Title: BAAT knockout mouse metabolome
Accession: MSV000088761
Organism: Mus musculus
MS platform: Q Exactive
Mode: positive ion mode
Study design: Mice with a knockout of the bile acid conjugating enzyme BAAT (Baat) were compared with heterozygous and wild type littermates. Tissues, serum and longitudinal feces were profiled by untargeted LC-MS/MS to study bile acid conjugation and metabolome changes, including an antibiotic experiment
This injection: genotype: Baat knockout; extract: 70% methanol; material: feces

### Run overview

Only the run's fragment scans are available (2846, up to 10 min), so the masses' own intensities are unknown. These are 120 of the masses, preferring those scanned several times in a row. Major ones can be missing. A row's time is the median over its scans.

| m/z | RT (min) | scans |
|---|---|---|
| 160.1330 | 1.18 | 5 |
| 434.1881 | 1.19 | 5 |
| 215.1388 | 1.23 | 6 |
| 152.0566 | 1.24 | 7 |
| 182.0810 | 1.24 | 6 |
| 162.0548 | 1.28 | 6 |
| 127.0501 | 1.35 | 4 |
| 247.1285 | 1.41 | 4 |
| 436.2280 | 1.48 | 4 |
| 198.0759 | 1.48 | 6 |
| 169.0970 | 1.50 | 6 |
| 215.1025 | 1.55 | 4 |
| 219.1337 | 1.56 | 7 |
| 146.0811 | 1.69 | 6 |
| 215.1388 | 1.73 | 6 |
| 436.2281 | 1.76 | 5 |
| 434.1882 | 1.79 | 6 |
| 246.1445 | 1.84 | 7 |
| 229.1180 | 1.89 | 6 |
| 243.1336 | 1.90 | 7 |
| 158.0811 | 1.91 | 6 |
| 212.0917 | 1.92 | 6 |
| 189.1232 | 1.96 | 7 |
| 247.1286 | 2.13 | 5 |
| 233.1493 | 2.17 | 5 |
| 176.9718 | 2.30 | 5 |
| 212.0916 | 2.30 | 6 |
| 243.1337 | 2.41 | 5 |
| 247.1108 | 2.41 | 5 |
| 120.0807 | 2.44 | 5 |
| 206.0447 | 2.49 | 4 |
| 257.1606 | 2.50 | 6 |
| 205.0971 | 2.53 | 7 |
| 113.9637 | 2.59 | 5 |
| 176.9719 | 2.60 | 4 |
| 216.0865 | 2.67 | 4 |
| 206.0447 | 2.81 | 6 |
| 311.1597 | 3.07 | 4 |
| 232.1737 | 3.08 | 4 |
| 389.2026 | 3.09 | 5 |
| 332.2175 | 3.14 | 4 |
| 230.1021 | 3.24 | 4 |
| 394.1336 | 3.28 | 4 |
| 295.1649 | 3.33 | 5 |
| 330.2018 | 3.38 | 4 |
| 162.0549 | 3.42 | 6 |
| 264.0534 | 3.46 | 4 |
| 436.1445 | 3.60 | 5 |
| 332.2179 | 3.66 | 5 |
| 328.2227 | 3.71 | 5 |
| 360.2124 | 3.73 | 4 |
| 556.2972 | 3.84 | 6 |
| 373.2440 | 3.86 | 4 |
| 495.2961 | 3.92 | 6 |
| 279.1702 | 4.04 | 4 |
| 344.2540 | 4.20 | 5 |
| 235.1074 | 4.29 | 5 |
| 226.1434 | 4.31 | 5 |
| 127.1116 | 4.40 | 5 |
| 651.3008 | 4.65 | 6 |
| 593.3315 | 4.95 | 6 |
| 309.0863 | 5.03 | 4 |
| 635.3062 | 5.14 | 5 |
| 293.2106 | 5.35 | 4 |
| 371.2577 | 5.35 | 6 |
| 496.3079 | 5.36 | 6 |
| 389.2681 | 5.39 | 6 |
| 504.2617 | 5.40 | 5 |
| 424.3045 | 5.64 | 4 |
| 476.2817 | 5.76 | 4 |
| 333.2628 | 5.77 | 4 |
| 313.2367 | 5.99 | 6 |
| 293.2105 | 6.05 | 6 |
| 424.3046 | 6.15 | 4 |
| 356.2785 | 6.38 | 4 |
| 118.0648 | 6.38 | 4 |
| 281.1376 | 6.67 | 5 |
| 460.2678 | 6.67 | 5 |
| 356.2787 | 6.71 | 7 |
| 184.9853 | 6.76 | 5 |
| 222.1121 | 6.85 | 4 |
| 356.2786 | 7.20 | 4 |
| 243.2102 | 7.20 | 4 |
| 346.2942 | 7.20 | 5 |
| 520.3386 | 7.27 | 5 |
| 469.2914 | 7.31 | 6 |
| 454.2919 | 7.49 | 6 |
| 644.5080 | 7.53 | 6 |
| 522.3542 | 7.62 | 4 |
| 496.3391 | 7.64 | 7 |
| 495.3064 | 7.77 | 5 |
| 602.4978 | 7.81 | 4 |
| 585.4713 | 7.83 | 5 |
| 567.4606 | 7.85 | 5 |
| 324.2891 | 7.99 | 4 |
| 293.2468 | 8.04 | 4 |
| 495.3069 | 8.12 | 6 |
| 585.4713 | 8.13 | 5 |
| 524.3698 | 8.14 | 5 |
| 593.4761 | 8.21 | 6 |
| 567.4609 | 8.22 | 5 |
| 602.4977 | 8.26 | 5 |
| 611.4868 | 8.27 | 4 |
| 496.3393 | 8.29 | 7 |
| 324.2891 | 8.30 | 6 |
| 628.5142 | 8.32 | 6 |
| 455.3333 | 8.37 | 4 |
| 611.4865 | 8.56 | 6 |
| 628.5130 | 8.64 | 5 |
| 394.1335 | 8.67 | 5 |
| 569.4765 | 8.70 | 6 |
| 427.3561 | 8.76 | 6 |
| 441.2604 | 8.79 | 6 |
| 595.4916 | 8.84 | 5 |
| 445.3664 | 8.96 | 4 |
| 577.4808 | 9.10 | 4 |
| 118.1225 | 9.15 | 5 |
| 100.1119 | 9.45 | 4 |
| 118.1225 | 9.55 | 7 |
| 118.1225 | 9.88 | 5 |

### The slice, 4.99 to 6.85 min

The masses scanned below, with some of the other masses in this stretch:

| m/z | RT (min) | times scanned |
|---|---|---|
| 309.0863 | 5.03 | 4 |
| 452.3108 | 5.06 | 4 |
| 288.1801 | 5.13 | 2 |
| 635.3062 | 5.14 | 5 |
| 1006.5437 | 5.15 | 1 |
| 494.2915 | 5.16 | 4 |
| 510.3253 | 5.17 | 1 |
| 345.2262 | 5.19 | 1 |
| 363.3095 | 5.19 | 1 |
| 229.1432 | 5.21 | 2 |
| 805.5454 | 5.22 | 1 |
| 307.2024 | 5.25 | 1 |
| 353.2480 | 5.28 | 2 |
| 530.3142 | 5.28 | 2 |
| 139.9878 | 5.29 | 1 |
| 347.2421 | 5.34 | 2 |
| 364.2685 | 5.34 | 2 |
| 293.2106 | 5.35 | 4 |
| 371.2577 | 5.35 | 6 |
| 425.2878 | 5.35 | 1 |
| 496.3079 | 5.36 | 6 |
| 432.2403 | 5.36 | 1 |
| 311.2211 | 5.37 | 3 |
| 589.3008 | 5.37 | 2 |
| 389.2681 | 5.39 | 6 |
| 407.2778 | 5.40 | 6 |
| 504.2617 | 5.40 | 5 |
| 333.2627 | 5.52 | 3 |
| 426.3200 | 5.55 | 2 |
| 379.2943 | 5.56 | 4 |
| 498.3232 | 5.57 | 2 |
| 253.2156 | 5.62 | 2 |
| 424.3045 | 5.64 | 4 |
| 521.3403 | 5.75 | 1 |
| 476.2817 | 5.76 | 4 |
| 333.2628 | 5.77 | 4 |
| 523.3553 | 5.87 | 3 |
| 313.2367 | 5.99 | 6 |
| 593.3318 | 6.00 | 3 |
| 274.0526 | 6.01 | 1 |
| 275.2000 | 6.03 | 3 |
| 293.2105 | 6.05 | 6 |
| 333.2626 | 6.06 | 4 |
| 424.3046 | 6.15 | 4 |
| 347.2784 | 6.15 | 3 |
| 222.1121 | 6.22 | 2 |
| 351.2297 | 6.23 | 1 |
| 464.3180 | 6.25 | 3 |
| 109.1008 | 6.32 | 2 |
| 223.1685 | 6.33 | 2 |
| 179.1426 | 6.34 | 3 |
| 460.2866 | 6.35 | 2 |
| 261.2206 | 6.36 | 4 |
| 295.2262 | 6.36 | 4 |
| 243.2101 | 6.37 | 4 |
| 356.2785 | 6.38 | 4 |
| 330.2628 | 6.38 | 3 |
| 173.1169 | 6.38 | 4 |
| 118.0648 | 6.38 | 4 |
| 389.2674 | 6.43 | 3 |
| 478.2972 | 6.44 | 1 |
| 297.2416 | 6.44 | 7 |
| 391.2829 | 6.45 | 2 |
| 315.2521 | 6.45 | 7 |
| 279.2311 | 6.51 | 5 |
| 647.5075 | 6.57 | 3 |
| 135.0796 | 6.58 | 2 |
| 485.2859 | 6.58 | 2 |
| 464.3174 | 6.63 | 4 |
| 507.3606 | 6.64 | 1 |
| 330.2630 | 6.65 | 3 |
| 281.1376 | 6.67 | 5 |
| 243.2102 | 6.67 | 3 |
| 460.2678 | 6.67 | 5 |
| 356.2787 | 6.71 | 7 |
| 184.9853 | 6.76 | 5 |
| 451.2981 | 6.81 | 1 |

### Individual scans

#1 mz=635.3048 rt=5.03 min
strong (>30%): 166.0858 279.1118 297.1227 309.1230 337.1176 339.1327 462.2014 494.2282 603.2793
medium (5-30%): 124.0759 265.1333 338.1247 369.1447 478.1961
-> Ion C34H43N4O8+, likely [M+H]+ of C34H42N4O8; structure open. Confidence 0.95.
Annotated peaks:
  124.0759 = C7H10NO+
  166.0858 = C9H12NO2+
  265.1333 = C17H17N2O+
  279.1118 = C17H15N2O2+
  297.1227 = C17H17N2O3+
  309.1230 = C18H17N2O3+
  337.1176 = C19H17N2O4+
  338.1247 = C19H18N2O4+•
  339.1327 = C19H19N2O4+
  369.1447 = C20H21N2O5+
  462.2014 = C26H28N3O5+
  478.1961 = C26H28N3O6+
  494.2282 = C27H32N3O6+
  603.2793 = C33H39N4O7+
Structure candidates for C34H42N4O8 [M+H]+, most likely first:
  CCC1=C(C)C(=O)NC1Cc1[nH]c2c(c1C)C(=O)C(C(=O)OC)C2c1[nH]c(CC2NC(=O)C(CCO)=C2C)c(C)c1CCC(=O)O (in silico) 0.07
  C=CC1=C(C)C(Cc2[nH]c(C3c4[nH]c(CC5NC(=O)C(C)C5CCO)c(C)c4C(=O)C3C(=O)OC)c(CCC(=O)O)c2C)NC1=O (in silico) 0.03
  other 0.90

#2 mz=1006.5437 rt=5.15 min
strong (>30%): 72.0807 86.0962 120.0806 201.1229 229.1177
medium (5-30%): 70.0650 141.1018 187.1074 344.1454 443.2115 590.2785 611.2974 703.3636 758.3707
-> Ion C47H76N9O15+, likely [M+H]+ of C47H75N9O15; structure open. Confidence 0.70.
Annotated peaks:
  70.0650 = C4H8N+
  72.0807 = C4H10N+
  86.0962 = C5H12N+
  120.0806 = C8H10N+
  141.1018 = C7H13N2O+
  187.1074 = C8H15N2O3+
  201.1229 = C9H17N2O3+
  229.1177 = C10H17N2O4+

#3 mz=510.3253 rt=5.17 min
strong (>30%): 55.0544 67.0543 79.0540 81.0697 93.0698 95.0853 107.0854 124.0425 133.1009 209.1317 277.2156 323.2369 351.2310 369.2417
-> Ion C24H48NO10+, likely [M+NH4]+ of C24H44O10; structure open. A better scan would help confirm this. Confidence 0.79.
Annotated peaks:
  55.0544 = C4H7+
  67.0543 = C5H7+
  79.0540 = C6H7+
  81.0697 = C6H9+
  93.0698 = C7H9+
  95.0853 = C7H11+
  107.0854 = C8H11+
  133.1009 = C10H13+
  209.1317 = C16H17+
  277.2156 = C18H29O2+

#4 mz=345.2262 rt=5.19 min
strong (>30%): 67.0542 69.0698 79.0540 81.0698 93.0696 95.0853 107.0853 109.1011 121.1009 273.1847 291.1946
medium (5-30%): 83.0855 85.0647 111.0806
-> Precursor loses 3 H2O to 291.1946. Low-mass fragments fit 121.1009 C9H13+, 111.0806 C7H11O+, 109.1011 C8H13+, 107.0853 C8H11+, 95.0853 C7H11+, 93.0696 C7H9+, 85.0647 C5H9O+, 83.0855 C6H11+, 81.0698 C6H9+, 79.0540 C6H7+, 69.0698 C5H9+, 67.0542 C5H7+. No formula scored well. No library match.

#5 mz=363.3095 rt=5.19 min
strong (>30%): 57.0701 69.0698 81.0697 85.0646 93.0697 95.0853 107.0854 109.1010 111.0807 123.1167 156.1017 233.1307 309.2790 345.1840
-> Precursor loses 3 H2O to 309.2790. Low-mass fragments fit 156.1017 C8H14NO2+, 123.1167 C9H15+, 111.0807 C7H11O+, 109.1010 C8H13+, 107.0854 C8H11+, 95.0853 C7H11+, 93.0697 C7H9+, 85.0646 C5H9O+, 81.0697 C6H9+, 69.0698 C5H9+, 57.0701 C4H9+. No formula scored well. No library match.

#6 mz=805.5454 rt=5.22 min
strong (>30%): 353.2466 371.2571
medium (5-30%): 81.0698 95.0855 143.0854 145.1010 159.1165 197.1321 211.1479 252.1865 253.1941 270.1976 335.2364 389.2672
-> Low-mass fragments fit 159.1165 C12H15+, 145.1010 C11H13+, 143.0854 C11H11+, 95.0855 C7H11+, 81.0698 C6H9+. No formula scored well. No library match.

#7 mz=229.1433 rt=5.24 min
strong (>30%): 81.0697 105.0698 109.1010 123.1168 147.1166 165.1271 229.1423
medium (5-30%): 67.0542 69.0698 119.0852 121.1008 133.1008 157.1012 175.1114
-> Precursor loses 3 H2O to 175.1114, CH2O2 + H2O to 165.1271. Low-mass fragments fit 165.1271 C11H17O+, 123.1168 C9H15+, 121.1008 C9H13+, 109.1010 C8H13+, 81.0697 C6H9+, 69.0698 C5H9+, 67.0542 C5H7+. No formula scored well. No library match.

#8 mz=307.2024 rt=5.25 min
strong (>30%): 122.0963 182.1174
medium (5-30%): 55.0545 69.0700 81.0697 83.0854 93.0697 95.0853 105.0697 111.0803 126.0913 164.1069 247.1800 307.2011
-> Tentative composition C17H27N2O3+. Confidence 0.51.
Annotated peaks:
  55.0545 = C4H7+
  69.0700 = C5H9+
  81.0697 = C6H9+
  83.0854 = C6H11+
  93.0697 = C7H9+
  95.0853 = C7H11+
  105.0697 = C8H9+
  111.0803 = C7H11O+
  122.0963 = C8H12N+
  126.0913 = C7H12NO+
  164.1069 = C10H14NO+
  182.1174 = C10H16NO2+
  247.1800 = C15H23N2O+
  307.2011 = precursor

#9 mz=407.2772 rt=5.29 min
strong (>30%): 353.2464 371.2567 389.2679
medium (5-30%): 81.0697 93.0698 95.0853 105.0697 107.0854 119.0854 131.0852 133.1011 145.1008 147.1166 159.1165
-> Ion C24H39O5+, likely [M+H]+ of C24H38O5; structure open. Confidence 0.85. Likely class: Steroids and steroid derivatives.
Annotated peaks:
  81.0697 = C6H9+
  93.0698 = C7H9+
  95.0853 = C7H11+
  105.0697 = C8H9+
  107.0854 = C8H11+
  119.0854 = C9H11+
  131.0852 = C10H11+
  133.1011 = C10H13+
  145.1008 = C11H13+
  147.1166 = C11H15+
  159.1165 = C12H15+
  353.2464 = C24H33O2+
  371.2567 = C24H35O3+
  389.2679 = C24H37O4+
Structure candidates for C24H38O5 [M+H]+, most likely first:
  CC(CCC(=O)O)C1CCC2C3C(=O)C(O)C4CC(O)CCC4(C)C3CCC12C 0.05
  3alpha,12beta-Dihydroxy-11-oxo-5beta-cholan-24-oic Acid, CC(CCC(=O)O)C1CCC2C3CCC4CC(O)CCC4(C)C3C(=O)C(O)C12C 0.04
  CC(CCC(=O)O)C1CCC2C3C(=O)CC4CC(O)CCC4(C)C3C(O)CC12C 0.03
  CC12CCC(O)CC1C(=O)CC1C2CCC2(C)C(C(CO)CCC(=O)O)CCC12 (in silico) 0.03
  other 0.85

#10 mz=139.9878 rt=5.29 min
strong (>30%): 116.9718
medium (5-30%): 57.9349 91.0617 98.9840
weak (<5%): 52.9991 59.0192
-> Reads as inorganic or metal-containing ion. Confidence 0.80.

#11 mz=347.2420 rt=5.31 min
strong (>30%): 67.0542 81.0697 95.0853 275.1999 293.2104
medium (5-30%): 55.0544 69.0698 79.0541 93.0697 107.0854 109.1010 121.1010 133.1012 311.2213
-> Ion C18H35O6+, likely [M+H]+ of C18H34O6; structure open. Confidence 0.98. Likely class: Fatty Acyls.
Annotated peaks:
  55.0544 = C4H7+
  67.0542 = C5H7+
  69.0698 = C5H9+
  79.0541 = C6H7+
  81.0697 = C6H9+
  93.0697 = C7H9+
  95.0853 = C7H11+
  107.0854 = C8H11+
  109.1010 = C8H13+
  121.1010 = C9H13+
  133.1012 = C10H13+
  275.1999 = C18H27O2+
  293.2104 = C18H29O3+
  311.2213 = C18H31O4+

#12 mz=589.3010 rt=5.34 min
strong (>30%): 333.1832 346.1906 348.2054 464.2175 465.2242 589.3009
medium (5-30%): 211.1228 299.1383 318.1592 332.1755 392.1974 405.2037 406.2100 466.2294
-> Ion C33H41N4O6+, likely [M+H]+ of C33H40N4O6; structure open. Confidence 0.85.
Annotated peaks:
  211.1228 = C14H15N2+
  299.1383 = C17H19N2O3+
  318.1592 = C20H20N3O+
  332.1755 = C21H22N3O+
  346.1906 = C22H24N3O+
  348.2054 = C22H26N3O+
  406.2100 = C21H30N2O6+•
  464.2175 = C26H30N3O5+
  465.2242 = C26H31N3O5+•
  589.3009 = precursor
Structure candidates for C33H40N4O6 [M+H]+, most likely first:
  CC=C1C(=CC2=NC(=Cc3[nH]c(CC4NC(=O)C(CC)=C4C)c(C)c3CCC(=O)O)C(CCC(=O)O)=C2C)NC(=O)C1C (in silico) 0.10
  other 0.90

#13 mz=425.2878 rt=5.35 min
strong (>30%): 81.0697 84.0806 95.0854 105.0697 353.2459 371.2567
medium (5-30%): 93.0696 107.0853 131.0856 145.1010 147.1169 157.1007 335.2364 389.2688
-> Precursor loses 3 H2O to 371.2567. Low-mass fragments fit 157.1007 C12H13+, 147.1169 C11H15+, 145.1010 C11H13+, 131.0856 C10H11+, 107.0853 C8H11+, 105.0697 C8H9+, 95.0854 C7H11+, 93.0696 C7H9+, 84.0806 C5H10N+, 81.0697 C6H9+. Often a marker: 84.0806 (lysine or pipecolate immonium); isomers are possible. No formula scored well. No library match.

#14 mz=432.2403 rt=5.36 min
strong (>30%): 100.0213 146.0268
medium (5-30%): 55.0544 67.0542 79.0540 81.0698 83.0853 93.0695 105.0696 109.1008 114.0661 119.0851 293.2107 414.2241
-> Tentative composition C21H38NO6S+. A better scan would help confirm this. Confidence 0.67.
Annotated peaks:
  55.0544 = C4H7+
  67.0542 = C5H7+
  79.0540 = C6H7+
  81.0698 = C6H9+
  83.0853 = C6H11+
  93.0695 = C7H9+
  100.0213 = C4H6NS+
  105.0696 = C8H9+
  109.1008 = C8H13+
  119.0851 = C9H11+
  146.0268 = C5H8NO2S+
  293.2107 = C18H29O3+

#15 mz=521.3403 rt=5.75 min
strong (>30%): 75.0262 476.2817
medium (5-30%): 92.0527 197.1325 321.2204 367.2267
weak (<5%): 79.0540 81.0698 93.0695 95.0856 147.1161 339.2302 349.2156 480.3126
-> Tentative composition C29H49N2O4S+. Another ion of the same compound would help confirm this. Confidence 0.56.
Annotated peaks:
  75.0262 = C3H7S+
  79.0540 = C6H7+
  81.0698 = C6H9+
  92.0527 = C3H10NS+
  147.1161 = C11H15+
  197.1325 = C15H17+
  321.2204 = C15H33N2O3S+
  349.2156 = C16H33N2O4S+
  476.2817 = C27H42NO4S+
  480.3126 = C27H46NO4S+

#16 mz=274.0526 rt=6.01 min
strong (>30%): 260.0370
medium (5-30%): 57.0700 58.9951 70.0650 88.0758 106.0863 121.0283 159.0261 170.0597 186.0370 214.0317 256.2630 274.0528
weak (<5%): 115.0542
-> Ion C14H12NO3S+, likely [M+H]+ of C14H11NO3S; structure open. Confidence 0.89.
Annotated peaks:
  58.9951 = C2H3S+
  121.0283 = C7H5O2+
  159.0261 = C10H7S+
  170.0597 = C11H8NO+
  186.0370 = C11H8NS+
  214.0317 = C12H8NOS+
  260.0370 = C13H10NO3S+
  274.0528 = precursor

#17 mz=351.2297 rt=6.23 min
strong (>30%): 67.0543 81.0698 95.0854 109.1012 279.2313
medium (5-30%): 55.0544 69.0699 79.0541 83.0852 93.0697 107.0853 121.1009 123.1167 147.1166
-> Low-mass fragments fit 147.1166 C11H15+, 123.1167 C9H15+, 121.1009 C9H13+, 109.1012 C8H13+, 107.0853 C8H11+, 95.0854 C7H11+, 93.0697 C7H9+, 83.0852 C6H11+, 81.0698 C6H9+, 79.0541 C6H7+, 69.0699 C5H9+, 67.0543 C5H7+, 55.0544 C4H7+. Candidate ion formulas, none certain: C24H31O2+ 0.42. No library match.

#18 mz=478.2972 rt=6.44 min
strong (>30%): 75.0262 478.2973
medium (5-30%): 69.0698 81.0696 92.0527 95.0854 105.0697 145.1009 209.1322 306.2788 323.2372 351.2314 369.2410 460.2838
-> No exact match. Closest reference: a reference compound, CSCCNC1CCC2(C)C(C1)CC(O)C1C2CC(O)C2(C)C(C(C)CCC(=O)O)CCC12 ([M+H]+ 482.3299), shifted by -4.0313 (-H4). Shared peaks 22, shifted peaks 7. Ion C27H44NO4S+, neutral C27H43NO4S. The formula is firmer than the structure.
Annotated peaks:
  75.0262 = C3H7S+
  81.0696 = C6H9+
  92.0527 = C3H10NS+
  95.0854 = C7H11+
  105.0697 = C8H9+
  145.1009 = C11H13+
  209.1322 = C16H17+
  351.2314 = C24H31O2+
  478.2973 = precursor

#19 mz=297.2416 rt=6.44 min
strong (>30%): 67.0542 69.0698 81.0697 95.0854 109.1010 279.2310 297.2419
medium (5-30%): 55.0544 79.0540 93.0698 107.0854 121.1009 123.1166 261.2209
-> Ion formula C18H33O3+; adduct and structure open. Confidence 1.00.
Annotated peaks:
  55.0544 = C4H7+
  67.0542 = C5H7+
  69.0698 = C5H9+
  79.0540 = C6H7+
  81.0697 = C6H9+
  93.0698 = C7H9+
  95.0854 = C7H11+
  107.0854 = C8H11+
  109.1010 = C8H13+
  121.1009 = C9H13+
  123.1166 = C9H15+
  261.2209 = C18H29O+
  279.2310 = C18H31O2+
  297.2419 = precursor

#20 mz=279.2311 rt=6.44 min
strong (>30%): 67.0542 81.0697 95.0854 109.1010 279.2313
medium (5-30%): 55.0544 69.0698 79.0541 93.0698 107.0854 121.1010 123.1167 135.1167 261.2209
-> Ion formula C18H31O2+; adduct and structure open. Confidence 1.00. Likely class: Fatty Acyls.
Annotated peaks:
  55.0544 = C4H7+
  67.0542 = C5H7+
  69.0698 = C5H9+
  79.0541 = C6H7+
  81.0697 = C6H9+
  93.0698 = C7H9+
  95.0854 = C7H11+
  107.0854 = C8H11+
  109.1010 = C8H13+
  121.1010 = C9H13+
  123.1167 = C9H15+
  135.1167 = C10H15+
  261.2209 = C18H29O+
  279.2313 = precursor

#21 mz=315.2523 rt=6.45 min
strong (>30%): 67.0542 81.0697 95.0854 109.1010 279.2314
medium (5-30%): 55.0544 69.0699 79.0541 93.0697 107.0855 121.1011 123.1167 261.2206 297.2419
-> Ion formula C18H35O4+; adduct and structure open. Confidence 1.00. Likely class: Fatty Acyls.
Annotated peaks:
  55.0544 = C4H7+
  67.0542 = C5H7+
  69.0699 = C5H9+
  79.0541 = C6H7+
  81.0697 = C6H9+
  93.0697 = C7H9+
  95.0854 = C7H11+
  107.0855 = C8H11+
  109.1010 = C8H13+
  121.1011 = C9H13+
  123.1167 = C9H15+
  261.2206 = C18H29O+
  279.2314 = C18H31O2+
  297.2419 = C18H33O3+

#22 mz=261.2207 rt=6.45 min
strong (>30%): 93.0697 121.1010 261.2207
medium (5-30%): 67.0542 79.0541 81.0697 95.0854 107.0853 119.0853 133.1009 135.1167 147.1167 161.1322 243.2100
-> Ion formula C18H29O+; adduct and structure open. Confidence 1.00.
Annotated peaks:
  67.0542 = C5H7+
  79.0541 = C6H7+
  81.0697 = C6H9+
  93.0697 = C7H9+
  95.0854 = C7H11+
  107.0853 = C8H11+
  119.0853 = C9H11+
  121.1010 = C9H13+
  133.1009 = C10H13+
  135.1167 = C10H15+
  147.1167 = C11H15+
  161.1322 = C12H17+
  243.2100 = C18H27+
  261.2207 = precursor

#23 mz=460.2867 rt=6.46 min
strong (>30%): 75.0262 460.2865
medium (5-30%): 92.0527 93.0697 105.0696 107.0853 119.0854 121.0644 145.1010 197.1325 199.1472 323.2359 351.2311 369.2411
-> Ion formula C27H42NO3S+; adduct and structure open. Another ion of the same compound would help confirm this. Confidence 0.97.
Annotated peaks:
  75.0262 = C3H7S+
  92.0527 = C3H10NS+
  93.0697 = C7H9+
  105.0696 = C8H9+
  107.0853 = C8H11+
  119.0854 = C9H11+
  121.0644 = C8H9O+
  145.1010 = C11H13+
  197.1325 = C15H17+
  199.1472 = C15H19+
  323.2359 = C23H31O+
  351.2311 = C24H31O2+
  369.2411 = C24H33O3+
  460.2865 = precursor

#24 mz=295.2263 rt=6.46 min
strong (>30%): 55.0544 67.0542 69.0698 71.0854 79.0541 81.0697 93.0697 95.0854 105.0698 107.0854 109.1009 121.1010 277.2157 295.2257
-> Ion formula C18H31O3+; adduct and structure open. Confidence 1.00.
Annotated peaks:
  55.0544 = C4H7+
  67.0542 = C5H7+
  69.0698 = C5H9+
  71.0854 = C5H11+
  79.0541 = C6H7+
  81.0697 = C6H9+
  93.0697 = C7H9+
  95.0854 = C7H11+
  105.0698 = C8H9+
  107.0854 = C8H11+
  109.1009 = C8H13+
  121.1010 = C9H13+
  277.2157 = C18H29O2+
  295.2257 = precursor

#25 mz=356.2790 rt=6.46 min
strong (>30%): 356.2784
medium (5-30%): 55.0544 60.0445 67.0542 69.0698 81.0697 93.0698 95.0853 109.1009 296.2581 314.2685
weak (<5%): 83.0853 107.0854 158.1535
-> Ion formula C20H38NO4+; adduct and structure open. Confidence 1.00.
Annotated peaks:
  55.0544 = C4H7+
  60.0445 = C2H6NO+
  67.0542 = C5H7+
  69.0698 = C5H9+
  81.0697 = C6H9+
  83.0853 = C6H11+
  93.0698 = C7H9+
  95.0853 = C7H11+
  107.0854 = C8H11+
  109.1009 = C8H13+
  158.1535 = C9H20NO+
  296.2581 = C18H34NO2+
  314.2685 = C18H36NO3+
  356.2784 = precursor

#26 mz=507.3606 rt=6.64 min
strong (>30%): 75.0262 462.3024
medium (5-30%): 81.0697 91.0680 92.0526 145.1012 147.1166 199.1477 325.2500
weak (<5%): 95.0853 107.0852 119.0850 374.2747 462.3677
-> Tentative composition C29H51N2O3S+. Confidence 0.70.
Annotated peaks:
  75.0262 = C3H7S+
  81.0697 = C6H9+
  92.0526 = C3H10NS+
  95.0853 = C7H11+
  107.0852 = C8H11+
  119.0850 = C9H11+
  145.1012 = C11H13+
  147.1166 = C11H15+
  199.1477 = C15H19+
  462.3024 = C27H44NO3S+

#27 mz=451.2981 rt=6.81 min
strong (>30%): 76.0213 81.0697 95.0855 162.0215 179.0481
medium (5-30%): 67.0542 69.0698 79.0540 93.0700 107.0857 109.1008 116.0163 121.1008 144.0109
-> Ion C25H43N2O3S+, likely [M+H]+ of C25H42N2O3S; structure open. Confidence 0.79. Likely class: Carboxylic acids and derivatives.
Annotated peaks:
  67.0542 = C5H7+
  69.0698 = C5H9+
  76.0213 = C2H6NS+
  79.0540 = C6H7+
  81.0697 = C6H9+
  93.0700 = C7H9+
  95.0855 = C7H11+
  107.0857 = C8H11+
  109.1008 = C8H13+
  116.0163 = C4H6NOS+
  121.1008 = C9H13+
  144.0109 = C5H6NO2S+
  162.0215 = C5H8NO3S+
Structure candidates for C25H42N2O3S [M+H]+, most likely first:
  S-[(2E,6E,10E)-geranylgeranyl]-cysteinylglycine, CC(C)=CCCC(C)=CCCC(C)=CCCC(C)=CCSCC(N)C(=O)NCC(=O)O 0.47
  other 0.53

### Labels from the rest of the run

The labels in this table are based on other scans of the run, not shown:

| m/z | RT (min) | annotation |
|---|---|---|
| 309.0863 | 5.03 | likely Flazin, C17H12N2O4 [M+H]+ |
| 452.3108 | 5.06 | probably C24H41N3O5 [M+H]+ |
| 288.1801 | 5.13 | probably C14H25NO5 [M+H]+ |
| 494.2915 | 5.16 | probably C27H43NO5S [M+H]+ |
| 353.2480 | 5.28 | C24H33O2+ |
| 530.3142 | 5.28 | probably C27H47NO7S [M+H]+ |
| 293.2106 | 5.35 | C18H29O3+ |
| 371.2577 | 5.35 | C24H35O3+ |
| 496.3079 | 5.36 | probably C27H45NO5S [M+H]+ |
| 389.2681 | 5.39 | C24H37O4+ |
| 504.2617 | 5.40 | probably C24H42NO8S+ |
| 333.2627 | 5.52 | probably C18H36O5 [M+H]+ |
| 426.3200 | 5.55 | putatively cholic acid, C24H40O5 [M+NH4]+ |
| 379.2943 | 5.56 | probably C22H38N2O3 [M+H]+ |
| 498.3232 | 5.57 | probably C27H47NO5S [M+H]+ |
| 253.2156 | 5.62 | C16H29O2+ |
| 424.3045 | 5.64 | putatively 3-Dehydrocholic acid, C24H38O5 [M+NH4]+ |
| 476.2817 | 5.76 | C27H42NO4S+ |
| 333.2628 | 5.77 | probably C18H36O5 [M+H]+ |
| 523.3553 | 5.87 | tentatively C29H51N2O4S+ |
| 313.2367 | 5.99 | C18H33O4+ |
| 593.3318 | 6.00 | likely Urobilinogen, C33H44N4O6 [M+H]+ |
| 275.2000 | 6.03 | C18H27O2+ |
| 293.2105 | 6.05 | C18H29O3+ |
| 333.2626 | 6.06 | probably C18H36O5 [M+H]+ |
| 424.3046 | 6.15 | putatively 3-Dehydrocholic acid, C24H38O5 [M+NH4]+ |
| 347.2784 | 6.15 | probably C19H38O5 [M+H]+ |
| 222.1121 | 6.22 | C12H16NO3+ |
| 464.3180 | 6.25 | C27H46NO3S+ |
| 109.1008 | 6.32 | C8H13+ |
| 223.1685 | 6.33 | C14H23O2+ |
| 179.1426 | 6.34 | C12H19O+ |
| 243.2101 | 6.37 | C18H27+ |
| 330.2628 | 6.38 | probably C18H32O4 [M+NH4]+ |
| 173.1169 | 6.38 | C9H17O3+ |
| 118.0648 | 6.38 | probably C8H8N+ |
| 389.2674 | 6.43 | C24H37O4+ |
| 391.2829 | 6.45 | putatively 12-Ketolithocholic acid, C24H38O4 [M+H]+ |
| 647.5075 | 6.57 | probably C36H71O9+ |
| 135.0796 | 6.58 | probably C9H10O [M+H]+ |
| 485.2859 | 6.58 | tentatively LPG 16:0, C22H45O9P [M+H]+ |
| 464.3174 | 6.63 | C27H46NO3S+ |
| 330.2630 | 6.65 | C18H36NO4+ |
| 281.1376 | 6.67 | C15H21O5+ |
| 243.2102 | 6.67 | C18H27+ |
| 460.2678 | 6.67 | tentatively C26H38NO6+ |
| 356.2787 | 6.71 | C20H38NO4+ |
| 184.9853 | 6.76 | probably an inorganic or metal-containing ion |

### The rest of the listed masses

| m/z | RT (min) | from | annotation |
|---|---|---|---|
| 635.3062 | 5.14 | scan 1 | probably C34H42N4O8 [M+H]+ |
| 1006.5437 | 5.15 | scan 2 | probably C47H75N9O15 [M+H]+ |
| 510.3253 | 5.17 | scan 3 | probably C24H44O10 [M+NH4]+ |
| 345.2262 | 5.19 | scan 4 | unassigned |
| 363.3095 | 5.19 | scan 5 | unassigned |
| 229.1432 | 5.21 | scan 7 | unassigned |
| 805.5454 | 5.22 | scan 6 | unassigned |
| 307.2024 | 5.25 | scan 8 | tentatively C17H27N2O3+ |
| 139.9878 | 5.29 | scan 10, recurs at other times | probably an inorganic or metal-containing ion (perhaps background, or a peak's tail) |
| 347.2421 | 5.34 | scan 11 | probably C18H34O6 [M+H]+ |
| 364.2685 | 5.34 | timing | probably [M+NH4]+ of the molecule that gives 347.2421 (C18H34O6) |
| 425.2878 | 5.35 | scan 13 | unassigned |
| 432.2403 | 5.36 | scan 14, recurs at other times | tentatively C21H38NO6S+ (perhaps background, or a peak's tail) |
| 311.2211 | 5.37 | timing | probably [M+H-2H2O]+ of the molecule that gives 347.2421 (C18H34O6) |
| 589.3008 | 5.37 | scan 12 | probably C33H40N4O6 [M+H]+ |
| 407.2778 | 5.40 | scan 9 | probably C24H38O5 [M+H]+ |
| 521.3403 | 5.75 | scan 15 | tentatively C29H49N2O4S+ |
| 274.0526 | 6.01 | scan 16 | probably C14H11NO3S [M+H]+ |
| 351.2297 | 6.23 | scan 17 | unassigned |
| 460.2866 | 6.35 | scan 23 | probably C27H42NO3S+ |
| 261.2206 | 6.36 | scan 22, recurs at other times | C18H29O+ (perhaps background, or a peak's tail) |
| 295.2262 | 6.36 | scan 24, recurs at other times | C18H31O3+ (perhaps background, or a peak's tail) |
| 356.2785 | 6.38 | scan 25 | C20H38NO4+ |
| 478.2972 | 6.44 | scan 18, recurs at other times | probably C27H43NO4S [M+H]+ (perhaps background, or a peak's tail) |
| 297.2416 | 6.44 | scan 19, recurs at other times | C18H33O3+ (perhaps background, or a peak's tail) |
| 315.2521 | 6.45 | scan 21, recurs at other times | C18H35O4+ (perhaps background, or a peak's tail) |
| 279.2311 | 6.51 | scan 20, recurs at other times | C18H31O2+ (perhaps background, or a peak's tail) |
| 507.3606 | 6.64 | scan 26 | tentatively C29H51N2O3S+ |
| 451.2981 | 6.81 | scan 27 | probably C25H42N2O3S [M+H]+ |

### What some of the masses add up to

- At 5.34 min, 3 masses probably come from one molecule, C18H34O6: 347.2421 [M+H]+, 364.2685 [M+NH4]+ and 311.2211 [M+H-2H2O]+.